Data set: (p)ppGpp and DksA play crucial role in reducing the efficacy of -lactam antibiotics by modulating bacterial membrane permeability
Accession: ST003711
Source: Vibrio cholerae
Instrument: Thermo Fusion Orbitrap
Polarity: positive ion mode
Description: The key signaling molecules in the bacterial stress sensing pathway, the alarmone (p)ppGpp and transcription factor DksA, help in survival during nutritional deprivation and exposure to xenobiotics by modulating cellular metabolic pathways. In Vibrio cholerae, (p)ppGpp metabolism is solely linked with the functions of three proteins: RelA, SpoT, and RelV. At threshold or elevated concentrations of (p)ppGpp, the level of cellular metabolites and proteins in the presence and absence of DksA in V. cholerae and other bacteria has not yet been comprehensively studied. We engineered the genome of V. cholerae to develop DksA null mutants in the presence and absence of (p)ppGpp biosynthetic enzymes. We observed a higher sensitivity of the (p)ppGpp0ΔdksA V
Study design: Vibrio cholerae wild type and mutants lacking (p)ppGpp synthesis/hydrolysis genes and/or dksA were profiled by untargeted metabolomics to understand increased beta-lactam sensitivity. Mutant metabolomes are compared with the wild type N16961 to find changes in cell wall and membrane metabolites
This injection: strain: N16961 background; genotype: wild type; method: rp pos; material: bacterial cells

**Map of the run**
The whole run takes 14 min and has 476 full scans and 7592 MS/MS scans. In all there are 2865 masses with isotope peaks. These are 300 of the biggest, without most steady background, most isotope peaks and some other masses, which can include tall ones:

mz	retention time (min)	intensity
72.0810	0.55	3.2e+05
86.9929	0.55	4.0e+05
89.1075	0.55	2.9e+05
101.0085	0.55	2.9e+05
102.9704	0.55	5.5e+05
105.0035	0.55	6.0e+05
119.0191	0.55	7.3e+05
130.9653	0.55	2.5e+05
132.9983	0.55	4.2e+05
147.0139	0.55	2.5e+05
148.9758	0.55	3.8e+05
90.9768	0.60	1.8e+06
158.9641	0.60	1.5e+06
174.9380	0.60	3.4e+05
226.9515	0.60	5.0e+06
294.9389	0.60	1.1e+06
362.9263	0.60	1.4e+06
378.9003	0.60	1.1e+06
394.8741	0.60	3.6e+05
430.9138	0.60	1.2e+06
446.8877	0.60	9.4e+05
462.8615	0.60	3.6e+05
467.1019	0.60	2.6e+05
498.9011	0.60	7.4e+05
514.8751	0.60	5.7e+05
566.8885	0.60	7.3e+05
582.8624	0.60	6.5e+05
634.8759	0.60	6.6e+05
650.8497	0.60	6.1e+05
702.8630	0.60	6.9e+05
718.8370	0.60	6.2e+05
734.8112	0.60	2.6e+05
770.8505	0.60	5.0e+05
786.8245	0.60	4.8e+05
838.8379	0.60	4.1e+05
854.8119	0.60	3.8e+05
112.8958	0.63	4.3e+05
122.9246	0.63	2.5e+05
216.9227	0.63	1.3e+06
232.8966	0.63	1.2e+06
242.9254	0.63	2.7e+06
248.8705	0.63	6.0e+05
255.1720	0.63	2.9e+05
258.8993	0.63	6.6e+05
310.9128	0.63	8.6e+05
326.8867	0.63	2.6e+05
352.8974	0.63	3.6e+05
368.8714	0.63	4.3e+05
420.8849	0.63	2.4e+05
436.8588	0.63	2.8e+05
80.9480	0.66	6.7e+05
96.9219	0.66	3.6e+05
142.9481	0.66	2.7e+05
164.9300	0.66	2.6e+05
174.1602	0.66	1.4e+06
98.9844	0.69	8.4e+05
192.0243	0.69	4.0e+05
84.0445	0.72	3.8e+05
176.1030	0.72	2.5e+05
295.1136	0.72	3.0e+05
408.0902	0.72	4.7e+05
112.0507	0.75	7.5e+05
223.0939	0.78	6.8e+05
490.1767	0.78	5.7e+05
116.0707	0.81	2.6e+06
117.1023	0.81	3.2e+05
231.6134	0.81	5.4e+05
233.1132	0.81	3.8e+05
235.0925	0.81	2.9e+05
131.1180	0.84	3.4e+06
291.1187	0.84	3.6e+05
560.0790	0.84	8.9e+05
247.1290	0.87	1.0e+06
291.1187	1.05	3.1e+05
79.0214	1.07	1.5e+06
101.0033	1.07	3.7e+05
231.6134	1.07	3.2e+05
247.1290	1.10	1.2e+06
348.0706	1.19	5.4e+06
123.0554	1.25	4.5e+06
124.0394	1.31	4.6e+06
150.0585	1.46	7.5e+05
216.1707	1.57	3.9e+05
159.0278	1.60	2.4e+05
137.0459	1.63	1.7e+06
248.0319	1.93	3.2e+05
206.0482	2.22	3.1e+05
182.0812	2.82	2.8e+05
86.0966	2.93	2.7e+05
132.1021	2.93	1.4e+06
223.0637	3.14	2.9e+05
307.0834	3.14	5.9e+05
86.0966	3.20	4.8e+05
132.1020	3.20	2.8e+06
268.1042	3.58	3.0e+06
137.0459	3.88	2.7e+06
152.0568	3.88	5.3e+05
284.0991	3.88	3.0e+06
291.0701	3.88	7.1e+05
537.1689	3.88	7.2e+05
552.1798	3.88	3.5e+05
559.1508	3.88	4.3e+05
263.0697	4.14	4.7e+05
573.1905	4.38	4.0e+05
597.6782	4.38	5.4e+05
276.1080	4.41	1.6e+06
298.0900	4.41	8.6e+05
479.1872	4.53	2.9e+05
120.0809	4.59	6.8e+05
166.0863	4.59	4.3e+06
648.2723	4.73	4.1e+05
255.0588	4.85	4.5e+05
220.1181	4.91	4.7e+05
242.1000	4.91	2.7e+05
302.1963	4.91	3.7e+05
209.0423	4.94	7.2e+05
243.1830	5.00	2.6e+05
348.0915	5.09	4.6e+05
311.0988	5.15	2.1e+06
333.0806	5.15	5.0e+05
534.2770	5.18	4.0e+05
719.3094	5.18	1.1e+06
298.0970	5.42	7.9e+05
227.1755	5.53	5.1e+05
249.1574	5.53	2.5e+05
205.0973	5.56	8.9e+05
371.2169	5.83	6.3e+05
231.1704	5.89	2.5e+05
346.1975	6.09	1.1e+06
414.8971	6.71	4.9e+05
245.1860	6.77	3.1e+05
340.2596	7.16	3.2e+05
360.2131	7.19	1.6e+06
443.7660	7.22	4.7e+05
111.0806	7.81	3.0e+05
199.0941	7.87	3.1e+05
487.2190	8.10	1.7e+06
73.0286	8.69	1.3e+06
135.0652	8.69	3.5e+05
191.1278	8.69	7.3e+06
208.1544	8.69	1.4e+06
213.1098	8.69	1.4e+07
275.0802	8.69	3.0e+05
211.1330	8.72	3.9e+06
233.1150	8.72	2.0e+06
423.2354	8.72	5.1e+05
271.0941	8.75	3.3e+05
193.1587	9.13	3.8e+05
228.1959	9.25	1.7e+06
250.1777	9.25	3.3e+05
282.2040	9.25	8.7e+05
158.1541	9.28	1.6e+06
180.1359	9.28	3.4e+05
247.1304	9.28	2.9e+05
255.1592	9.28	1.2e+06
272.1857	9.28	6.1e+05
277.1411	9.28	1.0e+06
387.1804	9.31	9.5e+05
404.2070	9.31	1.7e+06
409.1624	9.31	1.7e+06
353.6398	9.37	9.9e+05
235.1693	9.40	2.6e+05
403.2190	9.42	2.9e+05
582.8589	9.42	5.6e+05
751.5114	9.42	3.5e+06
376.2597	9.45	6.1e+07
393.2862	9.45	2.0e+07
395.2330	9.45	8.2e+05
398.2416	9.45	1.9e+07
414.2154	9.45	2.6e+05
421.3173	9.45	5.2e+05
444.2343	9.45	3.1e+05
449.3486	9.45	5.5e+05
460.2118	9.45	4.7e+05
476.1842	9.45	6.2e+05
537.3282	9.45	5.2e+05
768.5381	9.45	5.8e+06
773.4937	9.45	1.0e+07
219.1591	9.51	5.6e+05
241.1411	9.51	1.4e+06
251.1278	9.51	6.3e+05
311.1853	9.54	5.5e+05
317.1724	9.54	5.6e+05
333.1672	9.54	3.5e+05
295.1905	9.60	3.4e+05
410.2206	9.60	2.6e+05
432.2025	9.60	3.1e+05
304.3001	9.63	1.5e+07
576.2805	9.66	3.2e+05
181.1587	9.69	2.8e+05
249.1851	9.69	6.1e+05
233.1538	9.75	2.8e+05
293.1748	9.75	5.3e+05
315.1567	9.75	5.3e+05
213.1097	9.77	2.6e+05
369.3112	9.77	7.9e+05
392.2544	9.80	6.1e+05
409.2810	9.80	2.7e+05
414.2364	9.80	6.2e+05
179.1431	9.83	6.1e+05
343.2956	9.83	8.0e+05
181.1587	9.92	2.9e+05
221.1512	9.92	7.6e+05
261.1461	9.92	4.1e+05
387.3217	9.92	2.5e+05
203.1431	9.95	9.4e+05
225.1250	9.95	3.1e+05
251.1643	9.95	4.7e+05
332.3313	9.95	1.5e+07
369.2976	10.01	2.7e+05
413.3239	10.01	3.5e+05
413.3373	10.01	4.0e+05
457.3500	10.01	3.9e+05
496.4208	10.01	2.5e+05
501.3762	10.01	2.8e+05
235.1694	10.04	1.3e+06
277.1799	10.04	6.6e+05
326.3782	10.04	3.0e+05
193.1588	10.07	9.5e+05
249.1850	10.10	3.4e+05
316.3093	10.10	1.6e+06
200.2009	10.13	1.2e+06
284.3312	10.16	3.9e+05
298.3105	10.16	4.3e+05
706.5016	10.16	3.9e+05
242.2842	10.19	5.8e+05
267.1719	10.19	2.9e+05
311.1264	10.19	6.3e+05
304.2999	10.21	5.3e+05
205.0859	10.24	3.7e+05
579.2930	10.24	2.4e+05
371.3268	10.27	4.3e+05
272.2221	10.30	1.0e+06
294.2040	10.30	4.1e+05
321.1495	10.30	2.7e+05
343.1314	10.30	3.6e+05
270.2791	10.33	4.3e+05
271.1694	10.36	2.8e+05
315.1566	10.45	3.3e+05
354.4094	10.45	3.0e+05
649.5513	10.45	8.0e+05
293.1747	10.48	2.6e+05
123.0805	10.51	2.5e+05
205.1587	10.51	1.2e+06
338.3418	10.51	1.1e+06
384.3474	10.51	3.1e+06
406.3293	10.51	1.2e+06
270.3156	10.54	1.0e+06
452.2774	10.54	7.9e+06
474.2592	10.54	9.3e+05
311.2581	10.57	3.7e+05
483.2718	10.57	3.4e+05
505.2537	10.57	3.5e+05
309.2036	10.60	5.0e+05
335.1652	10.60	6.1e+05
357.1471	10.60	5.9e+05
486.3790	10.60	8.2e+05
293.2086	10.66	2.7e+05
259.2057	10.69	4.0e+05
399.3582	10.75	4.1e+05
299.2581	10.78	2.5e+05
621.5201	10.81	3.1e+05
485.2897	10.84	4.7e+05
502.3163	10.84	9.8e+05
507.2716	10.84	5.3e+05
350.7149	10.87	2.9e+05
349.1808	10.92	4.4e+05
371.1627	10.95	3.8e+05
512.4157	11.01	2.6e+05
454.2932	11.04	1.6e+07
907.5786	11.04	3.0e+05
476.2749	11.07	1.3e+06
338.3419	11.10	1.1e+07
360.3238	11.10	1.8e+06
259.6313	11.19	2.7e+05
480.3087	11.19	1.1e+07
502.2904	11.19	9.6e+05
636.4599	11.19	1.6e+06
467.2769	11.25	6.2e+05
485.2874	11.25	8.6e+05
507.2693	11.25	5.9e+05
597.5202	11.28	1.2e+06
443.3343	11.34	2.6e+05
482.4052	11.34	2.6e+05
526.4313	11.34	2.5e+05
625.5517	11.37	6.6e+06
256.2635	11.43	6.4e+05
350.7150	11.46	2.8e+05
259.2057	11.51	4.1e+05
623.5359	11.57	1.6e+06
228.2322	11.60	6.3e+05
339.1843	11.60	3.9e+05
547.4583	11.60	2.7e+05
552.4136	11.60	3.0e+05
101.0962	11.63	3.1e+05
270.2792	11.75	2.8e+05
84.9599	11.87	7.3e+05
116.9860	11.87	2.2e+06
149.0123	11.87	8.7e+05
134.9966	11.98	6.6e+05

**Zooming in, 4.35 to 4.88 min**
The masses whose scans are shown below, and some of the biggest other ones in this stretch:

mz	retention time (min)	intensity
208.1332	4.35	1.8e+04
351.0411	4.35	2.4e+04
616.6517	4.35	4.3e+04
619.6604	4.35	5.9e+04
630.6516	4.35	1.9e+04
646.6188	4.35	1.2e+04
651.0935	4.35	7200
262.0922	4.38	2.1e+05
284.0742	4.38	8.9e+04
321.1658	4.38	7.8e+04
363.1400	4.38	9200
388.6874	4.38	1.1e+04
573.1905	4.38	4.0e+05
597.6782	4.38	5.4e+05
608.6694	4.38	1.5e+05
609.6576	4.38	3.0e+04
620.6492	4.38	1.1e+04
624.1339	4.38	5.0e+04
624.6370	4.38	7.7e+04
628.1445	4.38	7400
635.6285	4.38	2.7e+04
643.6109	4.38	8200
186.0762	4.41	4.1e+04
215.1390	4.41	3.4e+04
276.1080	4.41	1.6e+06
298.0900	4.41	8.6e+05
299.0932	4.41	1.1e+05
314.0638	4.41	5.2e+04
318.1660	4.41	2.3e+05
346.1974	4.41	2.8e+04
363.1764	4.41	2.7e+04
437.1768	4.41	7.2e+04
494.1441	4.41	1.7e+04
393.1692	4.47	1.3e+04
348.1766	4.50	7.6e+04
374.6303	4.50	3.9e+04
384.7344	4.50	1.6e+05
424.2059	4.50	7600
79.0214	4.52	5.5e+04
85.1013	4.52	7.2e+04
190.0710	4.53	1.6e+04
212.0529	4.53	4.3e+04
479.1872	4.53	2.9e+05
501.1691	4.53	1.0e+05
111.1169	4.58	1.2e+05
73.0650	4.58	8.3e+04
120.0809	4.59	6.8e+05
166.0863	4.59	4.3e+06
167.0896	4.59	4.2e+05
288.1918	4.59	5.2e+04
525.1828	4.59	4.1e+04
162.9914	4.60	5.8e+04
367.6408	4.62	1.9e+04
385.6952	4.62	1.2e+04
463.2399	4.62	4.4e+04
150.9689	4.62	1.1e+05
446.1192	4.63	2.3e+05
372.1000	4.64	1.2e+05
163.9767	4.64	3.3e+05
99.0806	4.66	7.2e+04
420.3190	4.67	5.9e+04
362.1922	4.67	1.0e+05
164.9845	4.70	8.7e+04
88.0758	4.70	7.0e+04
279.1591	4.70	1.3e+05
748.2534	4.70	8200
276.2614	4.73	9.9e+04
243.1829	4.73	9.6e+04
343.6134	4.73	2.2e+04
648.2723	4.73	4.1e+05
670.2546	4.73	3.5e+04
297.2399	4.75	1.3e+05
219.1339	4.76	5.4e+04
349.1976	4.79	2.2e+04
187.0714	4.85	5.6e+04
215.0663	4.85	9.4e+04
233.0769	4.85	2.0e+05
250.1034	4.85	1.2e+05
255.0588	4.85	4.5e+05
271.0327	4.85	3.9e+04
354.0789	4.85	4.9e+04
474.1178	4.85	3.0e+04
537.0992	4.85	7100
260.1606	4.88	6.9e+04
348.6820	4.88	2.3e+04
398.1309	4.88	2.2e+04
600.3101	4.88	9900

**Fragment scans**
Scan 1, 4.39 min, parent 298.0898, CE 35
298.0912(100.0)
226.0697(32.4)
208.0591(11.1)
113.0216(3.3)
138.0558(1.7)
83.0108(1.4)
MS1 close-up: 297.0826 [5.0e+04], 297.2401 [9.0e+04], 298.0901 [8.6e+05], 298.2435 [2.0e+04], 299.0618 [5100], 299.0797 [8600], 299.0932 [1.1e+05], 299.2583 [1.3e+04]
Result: The ion is C11H17NNaO7+. Estimated probability 0.99.
Peak assignments: 298.0912 precursor | 226.0697 C8H13NNaO5+ loss of C3H4O2 | 208.0591 C8H11NNaO4+ loss of C3H6O3 | 138.0558 C7H8NO2+ | 113.0216 C3H6NaO3+ | 83.0108 C2H4NaO2+

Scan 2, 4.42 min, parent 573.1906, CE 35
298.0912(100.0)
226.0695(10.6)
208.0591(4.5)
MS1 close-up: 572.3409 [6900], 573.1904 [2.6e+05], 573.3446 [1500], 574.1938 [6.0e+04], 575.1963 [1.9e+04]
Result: Elutes with scan 1, and together they fit one molecule, C11H17NO7, as [M+Na]+ there and [2M+Na]+ here. The ion is then C22H34N2NaO14+.
Peak assignments: 298.0912 C11H17NNaO7+ | 226.0695 C8H13NNaO5+ | 208.0591 C8H11NNaO4+

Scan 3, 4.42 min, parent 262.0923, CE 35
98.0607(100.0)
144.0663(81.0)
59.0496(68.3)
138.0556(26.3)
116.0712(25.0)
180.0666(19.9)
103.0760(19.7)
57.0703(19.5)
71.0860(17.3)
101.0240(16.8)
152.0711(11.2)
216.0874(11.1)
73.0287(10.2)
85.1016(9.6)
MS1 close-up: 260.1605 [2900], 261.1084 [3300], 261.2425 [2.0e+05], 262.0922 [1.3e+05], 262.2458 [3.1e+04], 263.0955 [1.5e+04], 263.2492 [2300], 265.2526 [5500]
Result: Likely 2-(3-carboxypropanoylamino)hexanedioic acid, O=C(O)CCCC(NC(=O)CCC(=O)O)C(=O)O (C10H15NO7, [M+H]+). Estimated probability 0.75.
Peak assignments: 216.0874 C9H14NO5+ loss of CH2O2 | 180.0666 C9H10NO3+ | 152.0711 C8H10NO2+ | 144.0663 C6H10NO3+ | 138.0556 C7H8NO2+ | 116.0712 C5H10NO2+ | 103.0760 C5H11O2+ | 101.0240 C4H5O3+ | 98.0607 C5H8NO+ | 85.1016 C6H13+ | 73.0287 C3H5O2+ | 71.0860 C5H11+ | 59.0496 C3H7O+ | 57.0703 C4H9+
Structure candidates for C10H15NO7 [M+H]+, most likely first: 2-(3-carboxypropanoylamino)hexanedioic acid, O=C(O)CCCC(NC(=O)CCC(=O)O)C(=O)O: 0.75 | none of these: 0.25

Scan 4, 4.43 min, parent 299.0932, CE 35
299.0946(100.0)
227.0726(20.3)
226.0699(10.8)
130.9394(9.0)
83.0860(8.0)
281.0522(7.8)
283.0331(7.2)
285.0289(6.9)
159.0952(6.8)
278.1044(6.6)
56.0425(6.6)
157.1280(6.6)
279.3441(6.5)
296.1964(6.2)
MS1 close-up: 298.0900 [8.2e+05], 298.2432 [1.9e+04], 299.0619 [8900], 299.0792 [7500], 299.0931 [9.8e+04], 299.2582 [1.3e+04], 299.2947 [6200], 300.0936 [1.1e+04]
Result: The ion is C11H17NNaO7+. The selected precursor is its M+1 isotope peak.

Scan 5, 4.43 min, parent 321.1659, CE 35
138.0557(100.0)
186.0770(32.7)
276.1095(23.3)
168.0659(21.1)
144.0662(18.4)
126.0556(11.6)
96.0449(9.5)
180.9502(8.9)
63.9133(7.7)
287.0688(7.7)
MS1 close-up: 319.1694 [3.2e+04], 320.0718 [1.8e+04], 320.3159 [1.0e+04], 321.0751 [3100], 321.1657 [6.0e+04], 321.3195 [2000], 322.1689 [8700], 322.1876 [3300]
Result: The ion is C13H25N2O7+. Estimated probability 1.00. Likely class: Organooxygen compounds.
Peak assignments: 276.1095 C11H18NO7+ loss of C2H7N | 186.0770 C8H12NO4+ | 168.0659 C8H10NO3+ | 144.0662 C6H10NO3+ | 138.0557 C7H8NO2+ | 126.0556 C6H8NO2+ | 96.0449 C5H6NO+

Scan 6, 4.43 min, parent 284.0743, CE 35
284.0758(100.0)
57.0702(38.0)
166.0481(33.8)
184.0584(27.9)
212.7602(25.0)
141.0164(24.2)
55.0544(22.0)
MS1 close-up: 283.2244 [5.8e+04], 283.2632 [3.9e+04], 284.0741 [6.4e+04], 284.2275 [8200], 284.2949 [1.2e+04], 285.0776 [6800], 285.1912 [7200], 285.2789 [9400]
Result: Elutes with scan 3, and together they fit one molecule, C10H15NO7, as [M+H]+ there and [M+Na]+ here. The ion is then C10H15NNaO7+.
Peak assignments: 284.0758 precursor | 184.0584 C6H11NNaO4+ | 166.0481 C6H9NNaO3+ | 141.0164 C4H6NaO4+ | 57.0702 C4H9+ | 55.0544 C4H7+
Structure candidates for C10H15NO7 [M+Na]+, most likely first: 4-[2-(3-carboxypropanoyloxy)ethylamino]-4-oxobutanoic acid, O=C(O)CCC(=O)NCCOC(=O)CCC(=O)O: 0.07 | CC(=O)NC(CCOC(=O)CCC(=O)O)C(=O)O (in silico): 0.06 | 2-(3-carboxypropanoylamino)hexanedioic acid, O=C(O)CCCC(NC(=O)CCC(=O)O)C(=O)O: 0.04 | none of these: 0.83

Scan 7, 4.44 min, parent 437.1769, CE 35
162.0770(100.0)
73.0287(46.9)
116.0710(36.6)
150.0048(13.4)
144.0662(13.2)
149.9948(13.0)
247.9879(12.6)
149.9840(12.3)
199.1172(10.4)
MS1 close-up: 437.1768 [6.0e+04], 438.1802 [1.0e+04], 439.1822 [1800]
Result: Small ions: 162.0770 C6H12NO4+, 144.0662 C6H10NO3+, 116.0710 C5H10NO2+, 73.0287 C3H5O2+. Formula: undetermined. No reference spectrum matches.

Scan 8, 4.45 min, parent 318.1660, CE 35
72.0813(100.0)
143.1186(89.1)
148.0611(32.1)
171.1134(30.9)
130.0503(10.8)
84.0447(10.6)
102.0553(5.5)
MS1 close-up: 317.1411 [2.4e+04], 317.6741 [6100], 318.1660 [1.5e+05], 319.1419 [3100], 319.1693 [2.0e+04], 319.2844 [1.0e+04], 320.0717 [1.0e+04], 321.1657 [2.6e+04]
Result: Ion C13H24N3O6+, likely [M+H]+ of C13H23N3O6; structure open. Estimated probability 0.99.
Peak assignments: 171.1134 C8H15N2O2+ | 148.0611 C5H10NO4+ | 143.1186 C7H15N2O+ | 130.0503 C5H8NO3+ | 102.0553 C4H8NO2+ | 84.0447 C4H6NO+ | 72.0813 C4H10N+
Structure candidates for C13H23N3O6 [M+H]+, most likely first: Ala-Val-Glu, CC(N)C(=O)NC(C(=O)NC(CCC(=O)O)C(=O)O)C(C)C: 0.47 | none of these: 0.53

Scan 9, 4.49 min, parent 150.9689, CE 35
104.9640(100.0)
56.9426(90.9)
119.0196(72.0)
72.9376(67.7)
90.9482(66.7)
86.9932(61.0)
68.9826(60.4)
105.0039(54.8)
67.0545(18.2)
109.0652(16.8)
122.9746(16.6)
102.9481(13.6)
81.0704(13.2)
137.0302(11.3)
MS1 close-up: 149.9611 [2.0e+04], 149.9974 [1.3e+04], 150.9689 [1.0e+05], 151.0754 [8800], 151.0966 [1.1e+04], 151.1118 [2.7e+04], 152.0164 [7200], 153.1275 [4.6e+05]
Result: Reads as iron adduct ion (FeC2H7O4+). Estimated probability 0.97.

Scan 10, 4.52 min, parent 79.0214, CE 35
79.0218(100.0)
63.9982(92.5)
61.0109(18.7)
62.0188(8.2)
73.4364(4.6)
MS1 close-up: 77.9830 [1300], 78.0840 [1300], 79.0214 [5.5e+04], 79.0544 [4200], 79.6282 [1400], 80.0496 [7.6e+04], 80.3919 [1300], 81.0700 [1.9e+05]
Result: C2H6OS, seen as [M+H]+; assigned to Dimethyl sulfoxide, C[S+](C)[O-]. Estimated probability 0.90.
Peak assignments: 79.0218 precursor | 61.0109 C2H5S+ loss of H2O
Structure candidates for C2H6OS [M+H]+, most likely first: Dimethyl sulfoxide, C[S+](C)[O-]: 0.90 | none of these: 0.10

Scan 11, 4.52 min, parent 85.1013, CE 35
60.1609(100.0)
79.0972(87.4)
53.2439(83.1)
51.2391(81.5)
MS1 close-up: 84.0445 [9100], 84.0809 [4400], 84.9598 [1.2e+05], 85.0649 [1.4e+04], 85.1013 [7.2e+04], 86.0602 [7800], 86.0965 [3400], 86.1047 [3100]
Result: Best ion formula, uncertain: C6H13+. A better scan would help confirm this. Some main peaks are unassigned, so the spectrum may be mixed. The spectrum may be mixed.

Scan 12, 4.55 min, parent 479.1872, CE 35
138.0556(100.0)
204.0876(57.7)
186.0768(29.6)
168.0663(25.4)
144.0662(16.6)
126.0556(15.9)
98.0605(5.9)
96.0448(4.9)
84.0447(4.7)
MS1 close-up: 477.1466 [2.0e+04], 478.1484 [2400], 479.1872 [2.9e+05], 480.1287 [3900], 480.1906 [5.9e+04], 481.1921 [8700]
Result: [M+H-H2O]+ of C19H32N2O13; probably (NAG)(NAM)-None, CC(=O)NC1C(OC2C(CO)OC(O)C(NC(C)=O)C2OC(C)C(=O)O)OC(CO)C(O)C1O or a near isomer. Estimated probability 0.82. Likely class: Organooxygen compounds.
Peak assignments: 204.0876 C8H14NO5+ | 186.0768 C8H12NO4+ | 168.0663 C8H10NO3+ | 144.0662 C6H10NO3+ | 138.0556 C7H8NO2+ | 126.0556 C6H8NO2+ | 98.0605 C5H8NO+ | 96.0448 C5H6NO+ | 84.0447 C4H6NO+
Structure candidates, most likely first: (NAG)(NAM)-None, CC(=O)NC1C(OC2C(CO)OC(O)C(NC(C)=O)C2OC(C)C(=O)O)OC(CO)C(O)C1O as [M+H-H2O]+: 0.48 | (NAG)(anNAM)-None, CC(=O)NC1C(OC2C3COC(O3)C(NC(C)=O)C2OC(C)C(=O)O)OC(CO)C(O)C1O as [M+H]+: 0.07 | beta-MurNAc-(1->4)-GlcpNAc, CC(=O)NC1C(O)OC(CO)C(OC2OC(CO)C(O)C(OC(C)C(=O)O)C2NC(C)=O)C1O as [M+H-H2O]+: 0.07 | CC(=O)NC1C(OC(=O)C(C)OC2C(O)C(CO)OC(O)C2NC(C)=O)OC(CO)C(O)C1O as [M+H-H2O]+: 0.03 | none of these: 0.35

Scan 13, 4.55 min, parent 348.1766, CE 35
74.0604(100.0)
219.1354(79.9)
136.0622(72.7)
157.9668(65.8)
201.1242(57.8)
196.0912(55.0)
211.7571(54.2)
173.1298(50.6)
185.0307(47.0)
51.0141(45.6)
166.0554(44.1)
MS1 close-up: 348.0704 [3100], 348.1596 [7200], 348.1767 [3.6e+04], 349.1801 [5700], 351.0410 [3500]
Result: Best ion formula, uncertain: C14H26N3O7+. Estimated probability 0.69.
Peak assignments: 219.1354 C9H19N2O4+ | 201.1242 C9H17N2O3+ | 173.1298 C8H17N2O2+ | 136.0622 C4H10NO4+ | 74.0604 C3H8NO+
Structure candidates for C14H25N3O7 [M+H]+, most likely first: Thr-Val-Glu, CC(C)C(NC(=O)C(N)C(C)O)C(=O)NC(CCC(=O)O)C(=O)O: 0.11 | Glu-Thr-Val, CC(C)C(NC(=O)C(NC(=O)C(N)CCC(=O)O)C(C)O)C(=O)O: 0.04 | none of these: 0.85

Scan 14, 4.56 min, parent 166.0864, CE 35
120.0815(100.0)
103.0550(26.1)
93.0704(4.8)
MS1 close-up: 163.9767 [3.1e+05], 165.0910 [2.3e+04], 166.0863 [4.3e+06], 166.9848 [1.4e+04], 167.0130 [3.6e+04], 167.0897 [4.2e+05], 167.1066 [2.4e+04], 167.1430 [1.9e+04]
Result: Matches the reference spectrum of Phenylalanine. Formula C9H11NO2, ion [M+H]+, structure NC(Cc1ccccc1)C(=O)O. (Organic acids and derivatives / Carboxylic acids and derivatives).
Peak assignments: 120.0815 C8H10N+ loss of CH2O2 | 103.0550 C8H7+ loss of CH5NO2 | 93.0704 C7H9+ loss of C2H3NO2

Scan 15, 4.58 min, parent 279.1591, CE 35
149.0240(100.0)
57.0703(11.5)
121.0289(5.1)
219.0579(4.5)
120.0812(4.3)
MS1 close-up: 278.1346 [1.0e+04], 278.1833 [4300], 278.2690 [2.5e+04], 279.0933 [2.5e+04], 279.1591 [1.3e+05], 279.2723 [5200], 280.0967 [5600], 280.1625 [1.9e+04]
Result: [M+H]+ of C16H22O4; probably Dibutyl phthalate, CCCCOC(=O)c1ccccc1C(=O)OCCCC or a near isomer. Estimated probability 0.82.
Peak assignments: 149.0240 C8H5O3+ | 121.0289 C7H5O2+ | 57.0703 C4H9+

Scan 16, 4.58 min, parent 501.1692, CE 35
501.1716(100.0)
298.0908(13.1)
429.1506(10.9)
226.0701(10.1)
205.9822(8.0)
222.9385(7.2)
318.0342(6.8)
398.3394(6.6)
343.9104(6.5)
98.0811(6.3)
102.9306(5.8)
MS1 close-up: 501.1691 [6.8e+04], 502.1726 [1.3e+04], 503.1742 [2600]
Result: [M+Na]+ of C19H30N2O12; a weak lead is (NAG)(anNAM)-None, CC(=O)NC1C(OC2C3COC(O3)C(NC(C)=O)C2OC(C)C(=O)O)OC(CO)C(O)C1O or something close to it. A better scan would help confirm this. Estimated probability 0.66.
Peak assignments: 501.1716 precursor | 429.1506 C16H26N2NaO10+ loss of C3H4O2 | 318.0342 C10H10N2O10+• | 298.0908 C11H17NNaO7+ | 226.0701 C8H13NNaO5+ | 205.9822 C4H2N2O8+•
Structure candidates for C19H30N2O12 [M+Na]+, most likely first: (NAG)(anNAM)-None, CC(=O)NC1C(OC2C3COC(O3)C(NC(C)=O)C2OC(C)C(=O)O)OC(CO)C(O)C1O: 0.28 | none of these: 0.72

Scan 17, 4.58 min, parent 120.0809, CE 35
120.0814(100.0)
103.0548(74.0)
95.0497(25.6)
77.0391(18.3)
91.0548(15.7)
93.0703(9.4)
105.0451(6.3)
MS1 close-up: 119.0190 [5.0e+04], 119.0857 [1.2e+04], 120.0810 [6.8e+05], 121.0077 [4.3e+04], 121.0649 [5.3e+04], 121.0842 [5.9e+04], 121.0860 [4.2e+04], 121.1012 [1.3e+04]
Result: Comes out with scan 14, whose fragments include this mass, so it may be a piece broken off in the ion source. Without that clue: The ion is C8H10N+. May be an in-source fragment. Estimated probability 1.00.
Peak assignments: 120.0814 precursor | 103.0548 C8H7+ loss of NH3 | 93.0703 C7H9+ loss of HCN | 91.0548 C7H7+ loss of CH3N | 77.0391 C6H5+ loss of C2H5N

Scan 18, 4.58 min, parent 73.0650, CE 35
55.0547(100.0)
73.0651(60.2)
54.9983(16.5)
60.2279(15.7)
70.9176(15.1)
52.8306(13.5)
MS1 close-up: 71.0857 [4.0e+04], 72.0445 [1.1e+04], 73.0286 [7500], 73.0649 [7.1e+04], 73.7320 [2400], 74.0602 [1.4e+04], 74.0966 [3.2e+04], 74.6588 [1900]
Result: Ion C4H9O+, likely [M+H]+ of C4H8O; structure open. Estimated probability 0.71.
Peak assignments: 73.0651 precursor | 55.0547 C4H7+ loss of H2O
Structure candidates for C4H8O [M+H]+, most likely first: 2-methylpropanal, CC(C)C=O: 0.37 | Butanone, CCC(C)=O: 0.15 | Butanal, CCCC=O: 0.08 | none of these: 0.40

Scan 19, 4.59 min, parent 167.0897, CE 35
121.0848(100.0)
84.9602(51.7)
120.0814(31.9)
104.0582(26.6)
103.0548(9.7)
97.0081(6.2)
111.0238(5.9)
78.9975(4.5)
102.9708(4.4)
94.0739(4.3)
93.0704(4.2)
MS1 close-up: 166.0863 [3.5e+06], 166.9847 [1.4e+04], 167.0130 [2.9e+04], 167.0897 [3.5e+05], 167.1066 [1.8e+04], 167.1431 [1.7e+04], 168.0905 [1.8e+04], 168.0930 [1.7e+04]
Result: The ion is C9H12NO2+. The selected precursor is its M+1 isotope peak.

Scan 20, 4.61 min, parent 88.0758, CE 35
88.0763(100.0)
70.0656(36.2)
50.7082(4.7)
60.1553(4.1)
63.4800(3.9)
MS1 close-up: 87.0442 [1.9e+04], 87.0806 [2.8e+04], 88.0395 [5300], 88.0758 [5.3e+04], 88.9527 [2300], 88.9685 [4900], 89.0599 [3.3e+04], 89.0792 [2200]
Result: Ion C4H10NO+, likely [M+H]+ of C4H9NO; structure open. A better scan would help confirm this. Estimated probability 0.72.
Peak assignments: 88.0763 precursor | 70.0656 C4H8N+ loss of H2O
Structure candidates for C4H9NO [M+H]+, most likely first: 2-(1-Aziridinyl)ethanol, OCCN1CC1: 0.24 | (1-methylaziridin-2-yl)methanol, CN1CC1CO: 0.04 | 1-(methylamino)prop-2-en-1-ol, C=CC(O)NC: 0.04 | none of these: 0.68

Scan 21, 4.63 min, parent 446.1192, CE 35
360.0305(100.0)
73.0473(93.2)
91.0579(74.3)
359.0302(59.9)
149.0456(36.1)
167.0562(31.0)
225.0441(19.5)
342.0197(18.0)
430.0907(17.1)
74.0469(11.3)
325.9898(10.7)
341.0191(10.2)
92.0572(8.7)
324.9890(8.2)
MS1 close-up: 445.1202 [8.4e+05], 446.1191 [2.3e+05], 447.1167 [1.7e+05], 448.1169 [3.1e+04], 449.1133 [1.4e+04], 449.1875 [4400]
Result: Likely siloxane background ion. Estimated probability 0.95.

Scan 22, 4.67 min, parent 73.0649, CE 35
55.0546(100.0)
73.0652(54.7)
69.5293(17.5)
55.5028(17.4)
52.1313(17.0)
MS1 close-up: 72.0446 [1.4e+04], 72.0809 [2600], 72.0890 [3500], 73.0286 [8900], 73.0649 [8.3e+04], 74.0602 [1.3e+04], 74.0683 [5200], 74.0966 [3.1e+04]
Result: Ion C4H9O+, likely [M+H]+ of C4H8O; structure open. A better scan would help confirm this. Estimated probability 0.80.
Peak assignments: 73.0652 precursor | 55.0546 C4H7+ loss of H2O
Structure candidates for C4H8O [M+H]+, most likely first: 2-methylpropanal, CC(C)C=O: 0.19 | Butanone, CCC(C)=O: 0.10 | Butanal, CCCC=O: 0.07 | Cyclobutanol, OC1CCC1: 0.04 | Tetrahydrofuran, C1CCOC1: 0.03 | none of these: 0.57

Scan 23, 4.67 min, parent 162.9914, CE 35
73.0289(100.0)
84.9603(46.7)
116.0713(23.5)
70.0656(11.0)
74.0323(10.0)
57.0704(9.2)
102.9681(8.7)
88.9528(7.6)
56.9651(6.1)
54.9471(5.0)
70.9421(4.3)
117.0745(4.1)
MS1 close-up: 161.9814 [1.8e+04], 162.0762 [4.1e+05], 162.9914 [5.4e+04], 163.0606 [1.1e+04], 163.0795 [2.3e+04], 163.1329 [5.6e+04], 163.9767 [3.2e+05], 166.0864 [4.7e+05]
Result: Formula: undetermined. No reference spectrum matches. The spectrum may be mixed.

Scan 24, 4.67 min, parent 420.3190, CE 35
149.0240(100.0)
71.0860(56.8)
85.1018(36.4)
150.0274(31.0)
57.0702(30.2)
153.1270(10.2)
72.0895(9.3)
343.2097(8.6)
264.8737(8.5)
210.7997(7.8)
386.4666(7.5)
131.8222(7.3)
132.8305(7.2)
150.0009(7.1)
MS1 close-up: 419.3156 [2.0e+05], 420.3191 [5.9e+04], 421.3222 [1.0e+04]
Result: [M+H]+ of C26H42O4; a weak lead is Diisononyl phthalate, CC(C)CCCCCCOC(=O)c1ccccc1C(=O)OCCCCCCC(C)C or something close to it. Estimated probability 0.54. Likely class: Benzene and substituted derivatives. The selected precursor is its M+1 isotope peak.

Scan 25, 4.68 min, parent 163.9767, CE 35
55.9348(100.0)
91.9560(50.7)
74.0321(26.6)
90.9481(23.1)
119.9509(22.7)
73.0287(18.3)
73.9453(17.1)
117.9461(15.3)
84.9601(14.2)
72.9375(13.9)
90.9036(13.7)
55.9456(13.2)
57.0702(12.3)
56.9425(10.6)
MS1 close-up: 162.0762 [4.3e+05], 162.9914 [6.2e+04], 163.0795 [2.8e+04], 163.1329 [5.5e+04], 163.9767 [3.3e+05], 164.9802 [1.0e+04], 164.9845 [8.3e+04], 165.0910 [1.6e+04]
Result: Likely inorganic or metal-containing ion. Estimated probability 0.80.

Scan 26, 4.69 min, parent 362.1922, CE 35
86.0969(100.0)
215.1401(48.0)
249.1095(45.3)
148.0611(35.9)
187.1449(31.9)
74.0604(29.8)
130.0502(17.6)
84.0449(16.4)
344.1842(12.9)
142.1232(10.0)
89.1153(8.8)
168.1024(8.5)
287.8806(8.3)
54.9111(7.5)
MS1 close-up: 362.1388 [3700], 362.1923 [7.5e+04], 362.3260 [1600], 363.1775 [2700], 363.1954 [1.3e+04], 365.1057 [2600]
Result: [M+H]+ of C15H27N3O7; a weak lead is Ile-Thr-Glu, CCC(C)C(N)C(=O)NC(C(=O)NC(CCC(=O)O)C(=O)O)C(C)O or something close to it. Estimated probability 0.52. Likely class: Polypeptides.
Peak assignments: 344.1842 C15H26N3O6+ loss of H2O | 249.1095 C9H17N2O6+ | 215.1401 C10H19N2O3+ | 187.1449 C9H19N2O2+ | 168.1024 C9H14NO2+ | 148.0611 C5H10NO4+ | 142.1232 C8H16NO+ | 130.0502 C5H8NO3+ | 86.0969 C5H12N+ | 84.0449 C4H6NO+ | 74.0604 C3H8NO+
Structure candidates for C15H27N3O7 [M+H]+, most likely first: Ile-Thr-Glu, CCC(C)C(N)C(=O)NC(C(=O)NC(CCC(=O)O)C(=O)O)C(C)O: 0.36 | Leu-Thr-Glu, CC(C)CC(N)C(=O)NC(C(=O)NC(CCC(=O)O)C(=O)O)C(C)O: 0.04 | none of these: 0.60

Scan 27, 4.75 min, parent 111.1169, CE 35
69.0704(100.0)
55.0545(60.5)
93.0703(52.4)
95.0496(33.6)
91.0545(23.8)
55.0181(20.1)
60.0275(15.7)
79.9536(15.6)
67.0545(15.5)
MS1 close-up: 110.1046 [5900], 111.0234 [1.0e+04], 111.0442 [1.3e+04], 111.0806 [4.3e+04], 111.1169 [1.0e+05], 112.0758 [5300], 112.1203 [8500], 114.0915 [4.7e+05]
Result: The ion is C8H15+. Estimated probability 1.00.
Peak assignments: 69.0704 C5H9+ loss of C3H6 | 67.0545 C5H7+ loss of C3H8 | 55.0545 C4H7+ loss of C4H8

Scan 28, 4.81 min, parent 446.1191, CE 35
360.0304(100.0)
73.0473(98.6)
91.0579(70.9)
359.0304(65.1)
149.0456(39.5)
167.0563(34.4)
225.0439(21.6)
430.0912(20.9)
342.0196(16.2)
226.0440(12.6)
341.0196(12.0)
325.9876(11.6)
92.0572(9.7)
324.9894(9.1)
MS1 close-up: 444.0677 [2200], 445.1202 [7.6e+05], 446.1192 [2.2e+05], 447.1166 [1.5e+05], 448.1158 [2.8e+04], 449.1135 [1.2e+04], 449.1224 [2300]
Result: Likely siloxane background ion. Estimated probability 0.95.

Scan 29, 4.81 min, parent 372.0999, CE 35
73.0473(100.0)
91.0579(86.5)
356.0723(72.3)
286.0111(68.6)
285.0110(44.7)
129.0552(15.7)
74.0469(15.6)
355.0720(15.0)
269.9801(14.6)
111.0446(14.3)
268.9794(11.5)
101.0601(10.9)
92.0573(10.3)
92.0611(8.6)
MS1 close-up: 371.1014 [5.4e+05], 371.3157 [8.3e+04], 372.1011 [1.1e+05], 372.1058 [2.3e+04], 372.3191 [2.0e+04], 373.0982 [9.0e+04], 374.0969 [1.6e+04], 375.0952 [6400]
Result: Small ions: 129.0552 C6H9O3+, 111.0446 C6H7O2+, 101.0601 C5H9O2+. Formula: undetermined. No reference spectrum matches.

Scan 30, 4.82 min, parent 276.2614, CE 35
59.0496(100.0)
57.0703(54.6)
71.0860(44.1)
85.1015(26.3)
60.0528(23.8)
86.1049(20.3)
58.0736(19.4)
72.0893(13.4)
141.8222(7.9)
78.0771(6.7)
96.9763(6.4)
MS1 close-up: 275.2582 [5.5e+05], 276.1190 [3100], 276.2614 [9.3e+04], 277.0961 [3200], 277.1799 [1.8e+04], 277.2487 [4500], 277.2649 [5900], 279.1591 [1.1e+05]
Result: Ion C16H35O3+, likely [M+H]+ of C16H34O3; structure open. The selected precursor is its M+1 isotope peak. Estimated probability 0.92.

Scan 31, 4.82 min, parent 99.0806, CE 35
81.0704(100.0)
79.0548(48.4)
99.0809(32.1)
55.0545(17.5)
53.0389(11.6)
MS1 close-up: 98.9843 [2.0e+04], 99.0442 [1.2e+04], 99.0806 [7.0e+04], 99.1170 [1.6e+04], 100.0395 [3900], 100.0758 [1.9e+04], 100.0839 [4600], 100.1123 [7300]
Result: Ion C6H11O+, likely [M+H]+ of C6H10O; structure open. Estimated probability 0.78.
Peak assignments: 99.0809 precursor | 81.0704 C6H9+ loss of H2O | 55.0545 C4H7+ loss of C2H4O | 53.0389 C4H5+ loss of C2H6O
Structure candidates for C6H10O [M+H]+, most likely first: Cyclohexanone, O=C1CCCCC1: 0.21 | 3-methylcyclopentanone, CC1CCC(=O)C1: 0.08 | 4-hexen-3-one, CC=CC(=O)CC: 0.07 | none of these: 0.64

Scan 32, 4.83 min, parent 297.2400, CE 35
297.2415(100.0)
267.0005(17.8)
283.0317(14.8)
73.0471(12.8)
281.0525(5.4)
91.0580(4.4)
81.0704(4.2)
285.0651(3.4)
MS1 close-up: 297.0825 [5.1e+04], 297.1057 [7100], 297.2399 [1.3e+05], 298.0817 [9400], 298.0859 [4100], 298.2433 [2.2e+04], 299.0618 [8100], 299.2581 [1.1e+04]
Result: The ion is C16H34NaO3+. This ion alone may not settle the call.

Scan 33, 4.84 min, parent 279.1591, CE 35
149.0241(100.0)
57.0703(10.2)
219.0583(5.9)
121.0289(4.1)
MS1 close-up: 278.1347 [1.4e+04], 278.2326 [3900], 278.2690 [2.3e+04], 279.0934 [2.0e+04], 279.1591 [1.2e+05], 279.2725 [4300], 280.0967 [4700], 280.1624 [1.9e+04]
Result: [M+H]+ of C16H22O4; probably Dibutyl phthalate, CCCCOC(=O)c1ccccc1C(=O)OCCCC or a near isomer. Estimated probability 0.82.
Peak assignments: 149.0241 C8H5O3+ | 121.0289 C7H5O2+ | 57.0703 C4H9+

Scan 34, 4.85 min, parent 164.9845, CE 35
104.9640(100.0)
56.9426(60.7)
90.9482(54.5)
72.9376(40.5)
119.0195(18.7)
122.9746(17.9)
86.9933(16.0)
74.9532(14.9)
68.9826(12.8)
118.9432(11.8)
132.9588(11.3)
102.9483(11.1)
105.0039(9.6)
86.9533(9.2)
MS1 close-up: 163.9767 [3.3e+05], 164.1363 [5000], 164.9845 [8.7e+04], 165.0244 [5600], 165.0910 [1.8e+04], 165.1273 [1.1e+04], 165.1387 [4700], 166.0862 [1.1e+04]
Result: Likely inorganic or metal-containing ion. Estimated probability 0.80.

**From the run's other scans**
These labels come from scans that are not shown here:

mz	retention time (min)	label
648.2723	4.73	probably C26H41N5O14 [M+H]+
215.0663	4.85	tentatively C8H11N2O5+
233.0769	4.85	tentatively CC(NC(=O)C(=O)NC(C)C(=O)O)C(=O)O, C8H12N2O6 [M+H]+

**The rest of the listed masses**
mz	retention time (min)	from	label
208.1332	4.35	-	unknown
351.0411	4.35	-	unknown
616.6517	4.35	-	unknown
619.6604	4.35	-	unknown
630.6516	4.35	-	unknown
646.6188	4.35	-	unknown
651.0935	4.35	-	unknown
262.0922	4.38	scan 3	likely 2-(3-carboxypropanoylamino)hexanedioic acid, C10H15NO7 [M+H]+
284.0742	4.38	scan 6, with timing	probably [M+Na]+ of the molecule that gives 262.0922 (likely 2-(3-carboxypropanoylamino)hexanedioic acid)
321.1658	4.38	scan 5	C13H25N2O7+
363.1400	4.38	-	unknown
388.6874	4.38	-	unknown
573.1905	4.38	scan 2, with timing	probably [2M+Na]+ of the molecule that gives 298.0900 (C11H17NO7)
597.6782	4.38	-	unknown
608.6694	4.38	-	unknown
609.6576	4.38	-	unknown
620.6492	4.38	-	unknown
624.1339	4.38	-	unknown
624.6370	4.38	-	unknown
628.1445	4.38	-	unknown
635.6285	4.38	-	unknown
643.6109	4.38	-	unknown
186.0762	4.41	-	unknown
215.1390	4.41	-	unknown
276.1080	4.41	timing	probably [M+H]+ of the molecule that gives 298.0900 (C11H17NO7)
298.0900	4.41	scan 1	C11H17NNaO7+, which with 276.1080, 314.0638 and 573.1905 fits [M+Na]+ of C11H17NO7
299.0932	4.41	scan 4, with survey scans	probably an isotope peak of 298.0900
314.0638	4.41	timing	probably [M+K]+ of the molecule that gives 298.0900 (C11H17NO7)
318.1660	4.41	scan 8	probably C13H23N3O6 [M+H]+
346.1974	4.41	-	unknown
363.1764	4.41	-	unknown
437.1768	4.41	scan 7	unknown
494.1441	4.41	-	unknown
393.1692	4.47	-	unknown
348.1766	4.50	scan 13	tentatively C14H26N3O7+
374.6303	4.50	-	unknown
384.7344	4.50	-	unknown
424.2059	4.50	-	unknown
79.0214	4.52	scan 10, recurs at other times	Dimethyl sulfoxide, C2H6OS [M+H]+, usually a lab contaminant (perhaps background, or a peak's tail)
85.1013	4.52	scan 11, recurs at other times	tentatively C6H13+ (the spectrum may be mixed) (perhaps background, or a peak's tail)
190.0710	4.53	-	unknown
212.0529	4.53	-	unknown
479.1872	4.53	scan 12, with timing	likely (NAG)(NAM)-None or an isomer, C19H32N2O13 [M+H-H2O]+, though it may just be [M+H]+ of the molecule that gives 501.1691 (tentatively (NAG)(anNAM)-None or an isomer)
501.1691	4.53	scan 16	tentatively (NAG)(anNAM)-None or an isomer, C19H30N2O12 [M+Na]+
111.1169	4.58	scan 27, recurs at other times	C8H15+ (perhaps background, or a peak's tail)
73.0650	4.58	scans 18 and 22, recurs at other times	probably C4H8O [M+H]+ (perhaps background, or a peak's tail)
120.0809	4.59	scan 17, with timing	C8H10N+, probably an in-source fragment of the molecule that gives 166.0863 (putatively Phenylalanine)
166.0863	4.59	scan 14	putatively Phenylalanine, C9H11NO2 [M+H]+
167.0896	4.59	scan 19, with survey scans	probably an isotope peak of 166.0863
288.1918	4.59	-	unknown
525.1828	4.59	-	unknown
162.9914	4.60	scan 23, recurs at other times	unknown (perhaps background, or a peak's tail)
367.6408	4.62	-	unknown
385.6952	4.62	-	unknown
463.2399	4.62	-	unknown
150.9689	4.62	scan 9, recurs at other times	probably an iron adduct ion (perhaps background, or a peak's tail)
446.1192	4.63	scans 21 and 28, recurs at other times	probably a siloxane background ion (perhaps background, or a peak's tail)
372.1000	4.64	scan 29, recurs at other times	unknown (perhaps background, or a peak's tail)
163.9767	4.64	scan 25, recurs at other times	probably an inorganic or metal-containing ion (perhaps background, or a peak's tail)
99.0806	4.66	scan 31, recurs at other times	probably C6H10O [M+H]+ (perhaps background, or a peak's tail)
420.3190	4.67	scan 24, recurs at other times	perhaps an isotope peak of C26H43O4+ (perhaps background, or a peak's tail)
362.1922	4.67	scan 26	tentatively Ile-Thr-Glu or an isomer, C15H27N3O7 [M+H]+
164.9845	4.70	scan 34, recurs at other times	probably an inorganic or metal-containing ion (perhaps background, or a peak's tail)
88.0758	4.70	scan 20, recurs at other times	probably C4H9NO [M+H]+ (perhaps background, or a peak's tail)
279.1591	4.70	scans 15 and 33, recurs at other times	likely Dibutyl phthalate or an isomer, C16H22O4 [M+H]+, usually a lab contaminant (perhaps background, or a peak's tail)
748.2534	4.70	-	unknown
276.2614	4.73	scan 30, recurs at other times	perhaps an isotope peak of C16H35O3+ (perhaps background, or a peak's tail)
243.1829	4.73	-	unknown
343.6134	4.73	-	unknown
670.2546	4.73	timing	probably [M+Na]+ of the molecule that gives 648.2723 (C26H41N5O14)
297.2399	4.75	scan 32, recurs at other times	probably C16H34NaO3+ (perhaps background, or a peak's tail)
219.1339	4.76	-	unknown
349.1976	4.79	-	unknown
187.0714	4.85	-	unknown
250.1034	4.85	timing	probably [M+NH4]+ of the molecule that gives 233.0769 (tentatively CC(NC(=O)C(=O)NC(C)C(=O)O)C(=O)O)
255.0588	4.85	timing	probably [M+Na]+ of the molecule that gives 233.0769 (tentatively CC(NC(=O)C(=O)NC(C)C(=O)O)C(=O)O)
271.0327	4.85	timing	probably [M+K]+ of the molecule that gives 233.0769 (tentatively CC(NC(=O)C(=O)NC(C)C(=O)O)C(=O)O)
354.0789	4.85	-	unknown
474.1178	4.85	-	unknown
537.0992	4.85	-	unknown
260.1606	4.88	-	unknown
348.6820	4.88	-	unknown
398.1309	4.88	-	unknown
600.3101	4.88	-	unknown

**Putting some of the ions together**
- At 4.38 min, 2 masses probably come from one molecule, likely 2-(3-carboxypropanoylamino)hexanedioic acid (C10H15NO7): 262.0922 [M+H]+ and 284.0742 [M+Na]+.
- At 4.41 min, 4 masses probably come from one molecule, C11H17NO7: 298.0900 [M+Na]+, 276.1080 [M+H]+, 314.0638 [M+K]+ and 573.1905 [2M+Na]+.
- At 4.59 min, 2 masses probably come from one molecule, putatively Phenylalanine (C9H11NO2): 166.0863 [M+H]+ and 120.0809 fragment.
- At 4.73 min, 2 masses probably come from one molecule, C26H41N5O14: 648.2723 [M+H]+ and 670.2546 [M+Na]+.
- At 4.85 min, 4 masses probably come from one molecule, tentatively CC(NC(=O)C(=O)NC(C)C(=O)O)C(=O)O (C8H12N2O6): 233.0769 [M+H]+, 255.0588 [M+Na]+, 250.1034 [M+NH4]+ and 271.0327 [M+K]+.